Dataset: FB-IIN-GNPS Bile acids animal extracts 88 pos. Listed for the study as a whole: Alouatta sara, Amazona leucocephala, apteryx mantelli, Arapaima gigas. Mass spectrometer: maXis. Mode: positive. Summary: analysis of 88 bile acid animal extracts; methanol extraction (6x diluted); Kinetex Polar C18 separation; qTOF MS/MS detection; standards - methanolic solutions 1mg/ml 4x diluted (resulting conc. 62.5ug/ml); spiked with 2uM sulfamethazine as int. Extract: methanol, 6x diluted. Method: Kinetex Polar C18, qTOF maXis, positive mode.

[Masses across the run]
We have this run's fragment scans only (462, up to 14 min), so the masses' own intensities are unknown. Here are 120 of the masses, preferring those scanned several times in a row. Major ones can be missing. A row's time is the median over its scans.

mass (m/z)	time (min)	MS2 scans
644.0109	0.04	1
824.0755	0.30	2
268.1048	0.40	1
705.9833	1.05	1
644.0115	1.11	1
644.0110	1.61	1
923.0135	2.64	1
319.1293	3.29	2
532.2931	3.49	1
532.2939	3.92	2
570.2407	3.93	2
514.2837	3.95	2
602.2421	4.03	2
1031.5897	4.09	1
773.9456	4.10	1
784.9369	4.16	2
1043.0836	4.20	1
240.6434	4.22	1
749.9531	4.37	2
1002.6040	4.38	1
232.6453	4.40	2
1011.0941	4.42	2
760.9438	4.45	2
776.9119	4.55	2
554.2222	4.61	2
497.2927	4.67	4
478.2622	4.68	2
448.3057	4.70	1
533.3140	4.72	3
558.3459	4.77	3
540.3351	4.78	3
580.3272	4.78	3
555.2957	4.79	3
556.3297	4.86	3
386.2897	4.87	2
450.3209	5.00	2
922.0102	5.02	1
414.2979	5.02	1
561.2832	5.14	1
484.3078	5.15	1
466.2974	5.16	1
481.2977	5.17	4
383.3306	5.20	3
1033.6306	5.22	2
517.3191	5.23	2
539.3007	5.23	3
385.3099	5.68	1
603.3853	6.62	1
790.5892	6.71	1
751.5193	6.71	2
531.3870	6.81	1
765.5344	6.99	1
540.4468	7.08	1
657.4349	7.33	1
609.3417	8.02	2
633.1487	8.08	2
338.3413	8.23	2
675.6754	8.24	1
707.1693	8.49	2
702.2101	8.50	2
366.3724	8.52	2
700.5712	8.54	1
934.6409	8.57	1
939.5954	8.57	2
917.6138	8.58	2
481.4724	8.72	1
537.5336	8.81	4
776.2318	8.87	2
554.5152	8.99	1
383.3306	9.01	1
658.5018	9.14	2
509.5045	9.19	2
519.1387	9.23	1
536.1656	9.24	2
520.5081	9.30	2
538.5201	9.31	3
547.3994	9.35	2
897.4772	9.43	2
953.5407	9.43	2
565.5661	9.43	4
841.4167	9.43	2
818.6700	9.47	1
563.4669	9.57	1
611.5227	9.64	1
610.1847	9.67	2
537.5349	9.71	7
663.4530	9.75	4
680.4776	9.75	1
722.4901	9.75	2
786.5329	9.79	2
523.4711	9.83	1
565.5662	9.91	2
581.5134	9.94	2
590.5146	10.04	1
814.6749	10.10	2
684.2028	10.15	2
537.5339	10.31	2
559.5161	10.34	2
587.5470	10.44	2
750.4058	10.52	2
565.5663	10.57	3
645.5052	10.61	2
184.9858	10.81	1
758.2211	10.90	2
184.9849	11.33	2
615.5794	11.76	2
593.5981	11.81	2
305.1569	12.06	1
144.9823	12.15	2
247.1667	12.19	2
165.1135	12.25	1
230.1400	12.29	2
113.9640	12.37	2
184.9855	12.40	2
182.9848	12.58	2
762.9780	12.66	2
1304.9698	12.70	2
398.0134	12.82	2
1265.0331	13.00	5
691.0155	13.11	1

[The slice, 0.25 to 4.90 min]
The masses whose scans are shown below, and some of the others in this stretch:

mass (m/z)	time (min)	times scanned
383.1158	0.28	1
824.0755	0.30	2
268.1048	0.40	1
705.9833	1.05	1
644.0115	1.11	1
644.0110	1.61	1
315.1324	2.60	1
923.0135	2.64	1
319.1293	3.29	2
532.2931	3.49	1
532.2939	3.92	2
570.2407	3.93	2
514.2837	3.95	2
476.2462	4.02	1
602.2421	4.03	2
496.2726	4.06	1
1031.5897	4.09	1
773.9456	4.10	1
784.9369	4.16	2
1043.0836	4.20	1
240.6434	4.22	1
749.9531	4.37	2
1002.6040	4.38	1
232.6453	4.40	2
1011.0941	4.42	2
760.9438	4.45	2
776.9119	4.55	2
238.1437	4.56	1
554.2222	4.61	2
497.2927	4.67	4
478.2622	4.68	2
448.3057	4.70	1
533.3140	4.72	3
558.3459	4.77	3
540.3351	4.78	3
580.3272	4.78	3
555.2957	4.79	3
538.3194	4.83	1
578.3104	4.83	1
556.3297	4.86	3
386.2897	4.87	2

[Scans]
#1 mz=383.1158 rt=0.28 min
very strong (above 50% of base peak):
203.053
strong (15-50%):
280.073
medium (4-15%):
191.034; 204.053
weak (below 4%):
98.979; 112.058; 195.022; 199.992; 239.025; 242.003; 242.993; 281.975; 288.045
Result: Tentative composition C12H24NaO12+. Estimated probability 0.69.
Assigned peaks: 191.034 = C10H7O4+ | 203.053 = C6H12NaO6+

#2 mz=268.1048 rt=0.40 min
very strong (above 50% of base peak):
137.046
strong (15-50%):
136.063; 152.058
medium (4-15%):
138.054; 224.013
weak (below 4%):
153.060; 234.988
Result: Mass differences fit C5H8O4 to 136.063. Formula: undetermined. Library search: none.

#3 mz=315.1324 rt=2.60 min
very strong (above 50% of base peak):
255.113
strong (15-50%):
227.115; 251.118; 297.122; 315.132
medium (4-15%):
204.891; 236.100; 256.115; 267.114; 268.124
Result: Likely formula C17H18N2O4 ([M+H]+, ion C17H19N2O4+). Estimated probability 0.97.
Assigned peaks: 251.118 = C16H15N2O+ loss of CH2O2 + H2O | 255.113 = C15H15N2O2+ loss of C2H4O2 | 297.122 = C17H17N2O3+ loss of H2O | 315.132 = C17H19N2O4+ (precursor)
Ranked candidates for C17H18N2O4 [M+H]+: DMCM, CCc1c(C(=O)OC)ncc2[nH]c3cc(OC)c(OC)cc3c12, p=0.17 | not listed, p=0.83

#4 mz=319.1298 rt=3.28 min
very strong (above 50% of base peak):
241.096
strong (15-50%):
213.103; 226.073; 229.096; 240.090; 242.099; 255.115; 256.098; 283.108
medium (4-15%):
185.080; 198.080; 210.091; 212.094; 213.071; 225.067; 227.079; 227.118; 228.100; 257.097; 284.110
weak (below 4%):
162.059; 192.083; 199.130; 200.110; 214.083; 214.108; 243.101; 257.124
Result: Likely formula C16H18N2O5 ([M+H]+, ion C16H19N2O5+). Estimated probability 0.93.
Assigned peaks: 185.080 = C9H13O4+ | 210.091 = C14H12NO+ | 225.067 = C13H9N2O2+ | 226.073 = C13H10N2O2+• | 227.118 = C14H15N2O+ loss of C2H4O4 | 240.090 = C14H12N2O2+• | 241.096 = C14H13N2O2+ loss of C2H6O3 | 256.098 = C15H14NO3+ loss of CH5NO2 | 283.108 = C16H15N2O3+ loss of 2 H2O
Ranked candidates for C16H18N2O5 [M+H]+: C=CC1=C(C)C(O)(C=C2NC(=O)C(CCC(=O)O)=C2C)NC1=O, p=0.10 | C=CC1=C(C)C(=O)NC1(O)C=C1NC(=O)C(CCC(=O)O)=C1C, p=0.08 | C=CC1=C(C)C(=O)NC1=CC1(O)NC(=O)C(CCC(=O)O)=C1C, p=0.05 | not listed, p=0.77

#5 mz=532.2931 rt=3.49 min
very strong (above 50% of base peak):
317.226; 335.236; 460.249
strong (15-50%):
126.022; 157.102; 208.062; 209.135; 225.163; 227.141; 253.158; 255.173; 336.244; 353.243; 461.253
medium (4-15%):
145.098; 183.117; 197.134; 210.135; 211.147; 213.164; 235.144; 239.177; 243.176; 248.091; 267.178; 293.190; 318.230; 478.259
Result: Likely formula C26H45NO8S ([M+H]+, ion C26H46NO8S+). Estimated probability 0.96. Likely class: Steroids and steroid derivatives.
Assigned peaks: 126.022 = C2H8NO3S+ | 183.117 = C14H15+ | 209.135 = C13H21S+ | 211.147 = C16H19+ | 213.164 = C16H21+ | 225.163 = C17H21+ | 248.091 = C13H14NO4+ | 253.158 = C18H21O+ | 255.173 = C18H23O+ | 267.178 = C16H27OS+ | 317.226 = C24H29+ | 335.236 = C24H31O+ | 336.244 = C24H32O+•
Ranked candidates for C26H45NO8S [M+H]+: CC(CCC(=O)NCCS(=O)(=O)O)C1CCC2(O)C3C(O)CC4CC(O)CC(O)C4(C)C3CCC12C, p=0.04 | CC(CCC(=O)NCCS(=O)(=O)O)C1CCC2C3C(O)C(O)C4CC(O)CCC4(C)C3CC(O)C12C (in silico), p=0.03 | CC(CCC(=O)NCCS(=O)(=O)O)C1CCC2C3C(O)CC4CC(O)CC(O)C4(C)C3CC(O)C12C (in silico), p=0.03 | not listed, p=0.90

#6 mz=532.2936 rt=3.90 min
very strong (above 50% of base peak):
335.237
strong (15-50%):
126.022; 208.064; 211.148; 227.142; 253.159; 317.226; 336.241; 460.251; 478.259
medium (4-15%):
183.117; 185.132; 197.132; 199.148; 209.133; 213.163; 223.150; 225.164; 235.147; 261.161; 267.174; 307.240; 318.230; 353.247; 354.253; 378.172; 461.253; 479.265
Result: Likely formula C26H45NO8S ([M+H]+, ion C26H46NO8S+). Estimated probability 0.99. Likely class: Steroids and steroid derivatives.
Assigned peaks: 126.022 = C2H8NO3S+ | 183.117 = C14H15+ | 185.132 = C14H17+ | 197.132 = C15H17+ | 199.148 = C15H19+ | 208.064 = C7H14NO4S+ | 209.133 = C16H17+ | 211.148 = C16H19+ | 213.163 = C16H21+ | 225.164 = C17H21+ | 235.147 = C18H19+ | 253.159 = C18H21O+ | 267.174 = C19H23O+ | 317.226 = C24H29+ | 335.237 = C24H31O+ | 353.247 = C24H33O2+ | 460.251 = C26H38NO4S+
Ranked candidates for C26H45NO8S [M+H]+: CC(CCC(=O)NCCS(=O)(=O)O)C1CCC2(O)C3C(O)CC4CC(O)CC(O)C4(C)C3CCC12C, p=0.04 | CC(CCC(=O)NCCS(=O)(=O)O)C1CCC2C3C(O)C(O)C4CC(O)CCC4(C)C3CC(O)C12C (in silico), p=0.03 | CC(CCC(=O)NCCS(=O)(=O)O)C1CCC2C3C(O)CC4CC(O)CC(O)C4(C)C3CC(O)C12C (in silico), p=0.03 | not listed, p=0.90

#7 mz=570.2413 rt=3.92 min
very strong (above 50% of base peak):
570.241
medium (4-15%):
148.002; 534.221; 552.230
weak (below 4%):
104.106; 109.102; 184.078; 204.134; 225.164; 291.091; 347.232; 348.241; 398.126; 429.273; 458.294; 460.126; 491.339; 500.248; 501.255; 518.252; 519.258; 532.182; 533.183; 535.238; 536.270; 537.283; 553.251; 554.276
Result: Mass differences fit H2O to 552.230, 2 H2O to 534.221. Formula: undetermined. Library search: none.

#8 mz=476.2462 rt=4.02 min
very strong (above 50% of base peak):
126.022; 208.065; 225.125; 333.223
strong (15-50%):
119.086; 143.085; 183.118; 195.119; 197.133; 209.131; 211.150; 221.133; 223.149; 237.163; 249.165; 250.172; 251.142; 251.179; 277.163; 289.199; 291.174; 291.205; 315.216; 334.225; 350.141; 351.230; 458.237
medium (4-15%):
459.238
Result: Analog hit: a known compound | CC(CCC(=O)NCCS(=O)(=O)O)C1CCC2C3C(O)CC4CC(=O)CCC4(C)C3CC(O)C12C | [M+H-2H2O]+ | delta -2.0157 | -H2. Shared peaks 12, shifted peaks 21. Ion formula C26H38NO5S+. Treat the relationship as a lead only.
Assigned peaks: 126.022 = C2H8NO3S+ | 143.085 = C11H11+ | 183.118 = C14H15+ | 197.133 = C15H17+ | 208.065 = C7H14NO4S+ | 209.131 = C16H17+ | 221.133 = C17H17+ | 223.149 = C17H19+ | 237.163 = C18H21+ | 249.165 = C19H21+ | 277.163 = C17H25OS+ | 291.174 = C21H23O+ | 333.223 = C21H33OS+ | 350.141 = C18H24NO4S+ | 351.230 = C24H31O2+ | 458.237 = C26H36NO4S+ loss of H2O

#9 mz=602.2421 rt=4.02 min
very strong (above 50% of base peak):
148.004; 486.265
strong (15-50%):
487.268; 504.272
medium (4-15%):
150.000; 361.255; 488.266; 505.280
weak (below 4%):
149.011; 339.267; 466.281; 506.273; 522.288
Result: C26H45NO9S2, [M+Na]+, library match (level 2). SMILES CC(CCC(=O)NCCS(=O)(=O)O)C1CCC2C3CCC4CC(OS(=O)(=O)O)CCC4(C)C3CC(O)C12C The isomer CC(CCC(=O)NCCS(=O)(=O)O)C1CCC2C3C(O)CC4CC(OS(=O)(=O)O)CCC4(C)C3CCC12C fits about as well.
Assigned peaks: 148.004 = C2H7NNaO3S+ | 486.265 = C22H41NNaO9+

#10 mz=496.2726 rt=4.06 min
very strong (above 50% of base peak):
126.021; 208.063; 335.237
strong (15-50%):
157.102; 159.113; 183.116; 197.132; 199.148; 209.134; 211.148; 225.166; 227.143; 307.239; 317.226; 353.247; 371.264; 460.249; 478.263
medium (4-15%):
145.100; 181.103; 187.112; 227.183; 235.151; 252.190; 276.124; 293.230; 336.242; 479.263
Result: Ion formula C26H42NO6S+; adduct and structure open. Estimated probability 1.00.
Assigned peaks: 126.021 = C2H8NO3S+ | 157.102 = C12H13+ | 187.112 = C13H15O+ | 197.132 = C15H17+ | 199.148 = C15H19+ | 208.063 = C7H14NO4S+ | 211.148 = C16H19+ | 225.166 = C14H25S+ | 227.143 = C16H19O+ | 227.183 = C14H27S+ | 235.151 = C15H23S+ | 276.124 = C15H18NO4+ | 293.230 = C19H33S+ | 317.226 = C24H29+ | 335.237 = C24H31O+ | 353.247 = C24H33O2+ | 371.264 = C24H37NS+• | 460.249 = C26H38NO4S+ loss of 2 H2O | 478.263 = C26H40NO5S+ loss of H2O

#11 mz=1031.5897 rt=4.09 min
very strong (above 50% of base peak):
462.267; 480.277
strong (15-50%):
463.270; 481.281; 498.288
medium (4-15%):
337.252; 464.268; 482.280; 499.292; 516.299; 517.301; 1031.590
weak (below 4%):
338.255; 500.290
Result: Ion formula C52H91N2O14S2+; adduct and structure open. Estimated probability 1.00.
Assigned peaks: 462.267 = C26H40NO4S+ | 1031.590 = C52H91N2O14S2+ (precursor)

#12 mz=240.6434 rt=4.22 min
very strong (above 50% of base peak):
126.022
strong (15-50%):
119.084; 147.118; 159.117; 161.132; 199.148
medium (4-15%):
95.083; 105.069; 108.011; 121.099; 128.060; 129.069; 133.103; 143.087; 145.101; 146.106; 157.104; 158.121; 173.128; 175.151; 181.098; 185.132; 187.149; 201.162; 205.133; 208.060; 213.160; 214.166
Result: Formula: undetermined. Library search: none.

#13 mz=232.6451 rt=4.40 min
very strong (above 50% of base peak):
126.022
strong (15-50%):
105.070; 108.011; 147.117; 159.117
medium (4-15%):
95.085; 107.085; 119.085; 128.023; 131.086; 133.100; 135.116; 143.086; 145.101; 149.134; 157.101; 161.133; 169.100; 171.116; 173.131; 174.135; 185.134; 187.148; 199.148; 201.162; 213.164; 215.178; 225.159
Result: Formula: undetermined. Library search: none.

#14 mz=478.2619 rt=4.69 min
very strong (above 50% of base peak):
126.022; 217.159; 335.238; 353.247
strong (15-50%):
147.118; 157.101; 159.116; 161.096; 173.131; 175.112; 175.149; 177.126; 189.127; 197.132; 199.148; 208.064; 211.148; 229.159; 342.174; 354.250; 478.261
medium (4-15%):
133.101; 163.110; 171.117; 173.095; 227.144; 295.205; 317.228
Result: Likely formula C26H39NO5S ([M+H]+, ion C26H40NO5S+). Estimated probability 0.91.
Assigned peaks: 126.022 = C2H8NO3S+ | 133.101 = C10H13+ | 157.101 = C12H13+ | 159.116 = C12H15+ | 161.096 = C11H13O+ | 171.117 = C13H15+ | 175.112 = C12H15O+ | 175.149 = C13H19+ | 189.127 = C13H17O+ | 197.132 = C15H17+ | 199.148 = C15H19+ | 208.064 = C7H14NO4S+ | 211.148 = C16H19+ | 217.159 = C15H21O+ | 227.144 = C16H19O+ | 229.159 = C16H21O+ | 295.205 = C21H27O+ | 317.228 = C21H33S+ | 335.238 = C24H31O+ | 342.174 = C17H28NO4S+ | 353.247 = C24H33O2+ | 478.261 = C26H40NO5S+ (precursor)
Ranked candidates: CC(CCC(=O)NCCS(=O)(=O)O)C1CCC2C3C=CC4=CC(=O)CCC4(C)C3CCC12C as [M+H]+ (in silico), p=0.17 | CC(CCC(=O)NCCS(=O)(=O)O)C1CCC2C3C(O)CC4=CC(=O)CCC4(C)C3CCC12C as [M+H-H2O]+, p=0.06 | not listed, p=0.77

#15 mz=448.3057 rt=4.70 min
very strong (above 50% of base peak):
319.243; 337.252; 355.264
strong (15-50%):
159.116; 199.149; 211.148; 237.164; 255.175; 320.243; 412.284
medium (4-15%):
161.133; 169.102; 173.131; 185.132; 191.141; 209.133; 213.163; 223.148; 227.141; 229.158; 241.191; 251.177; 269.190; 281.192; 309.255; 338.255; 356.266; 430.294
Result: Ion formula C26H42NO5+; adduct and structure open. Estimated probability 1.00.
Assigned peaks: 159.116 = C12H15+ | 161.133 = C12H17+ | 185.132 = C14H17+ | 199.149 = C15H19+ | 209.133 = C16H17+ | 211.148 = C16H19+ | 223.148 = C17H19+ | 229.158 = C16H21O+ | 237.164 = C18H21+ | 255.175 = C18H23O+ | 269.190 = C19H25O+ | 319.243 = C24H31+ | 320.243 = C16H34NO5+ | 337.252 = C24H33O+ | 355.264 = C24H35O2+ loss of C2H7NO3 | 412.284 = C26H38NO3+ loss of 2 H2O | 430.294 = C26H40NO4+ loss of H2O

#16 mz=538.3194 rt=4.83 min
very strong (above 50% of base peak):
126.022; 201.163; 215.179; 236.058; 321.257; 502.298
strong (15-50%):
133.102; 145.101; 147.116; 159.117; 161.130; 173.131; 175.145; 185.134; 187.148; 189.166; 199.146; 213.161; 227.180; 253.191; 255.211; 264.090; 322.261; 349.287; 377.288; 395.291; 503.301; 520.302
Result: Ion formula C29H48NO6S+; adduct and structure open. Estimated probability 0.99.
Assigned peaks: 126.022 = C2H8NO3S+ | 145.101 = C11H13+ | 147.116 = C11H15+ | 159.117 = C12H15+ | 187.148 = C14H19+ | 201.163 = C15H21+ | 215.179 = C16H23+ | 227.180 = C17H23+ | 236.058 = C8H14NO5S+ | 255.211 = C19H27+ | 264.090 = C10H18NO5S+ | 321.257 = C24H33+ | 349.287 = C26H37+ | 377.288 = C24H41OS+ | 502.298 = C29H44NO4S+ loss of 2 H2O

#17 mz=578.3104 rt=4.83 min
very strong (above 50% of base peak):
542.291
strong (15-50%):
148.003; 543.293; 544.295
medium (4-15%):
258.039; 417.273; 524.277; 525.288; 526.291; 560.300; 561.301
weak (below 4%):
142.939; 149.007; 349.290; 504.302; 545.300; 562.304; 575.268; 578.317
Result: Likely formula C29H49NO7S ([M+Na]+, ion C29H49NNaO7S+). Estimated probability 0.97. Likely class: Steroids and steroid derivatives.
Assigned peaks: 524.277 = C26H45NaO7S+• | 525.288 = C28H45O7S+ loss of CH4NNa | 560.300 = C29H47NNaO6S+ loss of H2O | 578.317 = C29H49NNaO7S+ (precursor)

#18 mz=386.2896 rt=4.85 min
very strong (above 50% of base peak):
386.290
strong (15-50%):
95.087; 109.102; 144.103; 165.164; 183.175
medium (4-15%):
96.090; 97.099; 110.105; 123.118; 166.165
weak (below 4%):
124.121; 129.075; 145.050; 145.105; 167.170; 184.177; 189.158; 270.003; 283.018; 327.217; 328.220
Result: Small ions: 165.164 C12H21+, 123.118 C9H15+, 109.102 C8H13+. Formula: undetermined. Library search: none.

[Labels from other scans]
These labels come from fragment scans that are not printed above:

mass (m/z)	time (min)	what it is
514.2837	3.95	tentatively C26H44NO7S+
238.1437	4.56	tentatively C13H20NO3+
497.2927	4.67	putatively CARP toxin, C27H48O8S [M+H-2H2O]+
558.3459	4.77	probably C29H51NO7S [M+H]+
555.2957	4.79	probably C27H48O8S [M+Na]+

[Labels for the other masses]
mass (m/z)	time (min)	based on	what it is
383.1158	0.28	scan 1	tentatively C12H24NaO12+
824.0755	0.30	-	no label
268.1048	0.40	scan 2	no label
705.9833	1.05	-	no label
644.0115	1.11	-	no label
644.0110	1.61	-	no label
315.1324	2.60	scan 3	probably C17H18N2O4 [M+H]+
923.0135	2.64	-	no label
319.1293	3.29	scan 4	probably C16H18N2O5 [M+H]+
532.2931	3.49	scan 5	probably C26H45NO8S [M+H]+
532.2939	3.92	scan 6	probably C26H45NO8S [M+H]+
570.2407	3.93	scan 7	no label
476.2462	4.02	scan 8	C26H38NO5S+
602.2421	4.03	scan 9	putatively CC(CCC(=O)NCCS(=O)(=O)O)C1CCC2C3CCC4CC(OS(=O)(=O)O)CCC4(C)C3CC(O)C12C or an isomer, C26H45NO9S2 [M+Na]+
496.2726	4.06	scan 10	C26H42NO6S+
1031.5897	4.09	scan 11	C52H91N2O14S2+
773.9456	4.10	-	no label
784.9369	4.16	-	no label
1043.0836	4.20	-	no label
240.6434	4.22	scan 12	no label
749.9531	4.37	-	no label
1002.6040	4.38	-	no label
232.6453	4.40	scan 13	no label
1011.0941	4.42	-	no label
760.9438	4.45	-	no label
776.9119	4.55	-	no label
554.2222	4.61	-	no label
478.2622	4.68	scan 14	probably C26H39NO5S [M+H]+
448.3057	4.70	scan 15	C26H42NO5+
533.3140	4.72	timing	probably [M+H]+ of the molecule that gives 555.2957 (C27H48O8S)
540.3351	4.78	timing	probably [M+H-H2O]+ of the molecule that gives 558.3459 (C29H51NO7S)
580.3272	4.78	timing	probably [M+Na]+ of the molecule that gives 558.3459 (C29H51NO7S)
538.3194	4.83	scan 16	C29H48NO6S+
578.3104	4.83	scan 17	probably C29H49NO7S [M+Na]+
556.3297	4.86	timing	probably [M+H]+ of the molecule that gives 578.3104 (C29H49NO7S)
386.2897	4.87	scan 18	no label

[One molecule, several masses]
- At 4.77 min, 3 masses probably come from one molecule, C29H51NO7S: 558.3459 [M+H]+, 580.3272 [M+Na]+ and 540.3351 [M+H-H2O]+.
- At 4.79 min, 2 masses probably come from one molecule, C27H48O8S: 555.2957 [M+Na]+ and 533.3140 [M+H]+.
- At 4.83 min, 2 masses probably come from one molecule, C29H49NO7S: 578.3104 [M+Na]+ and 556.3297 [M+H]+.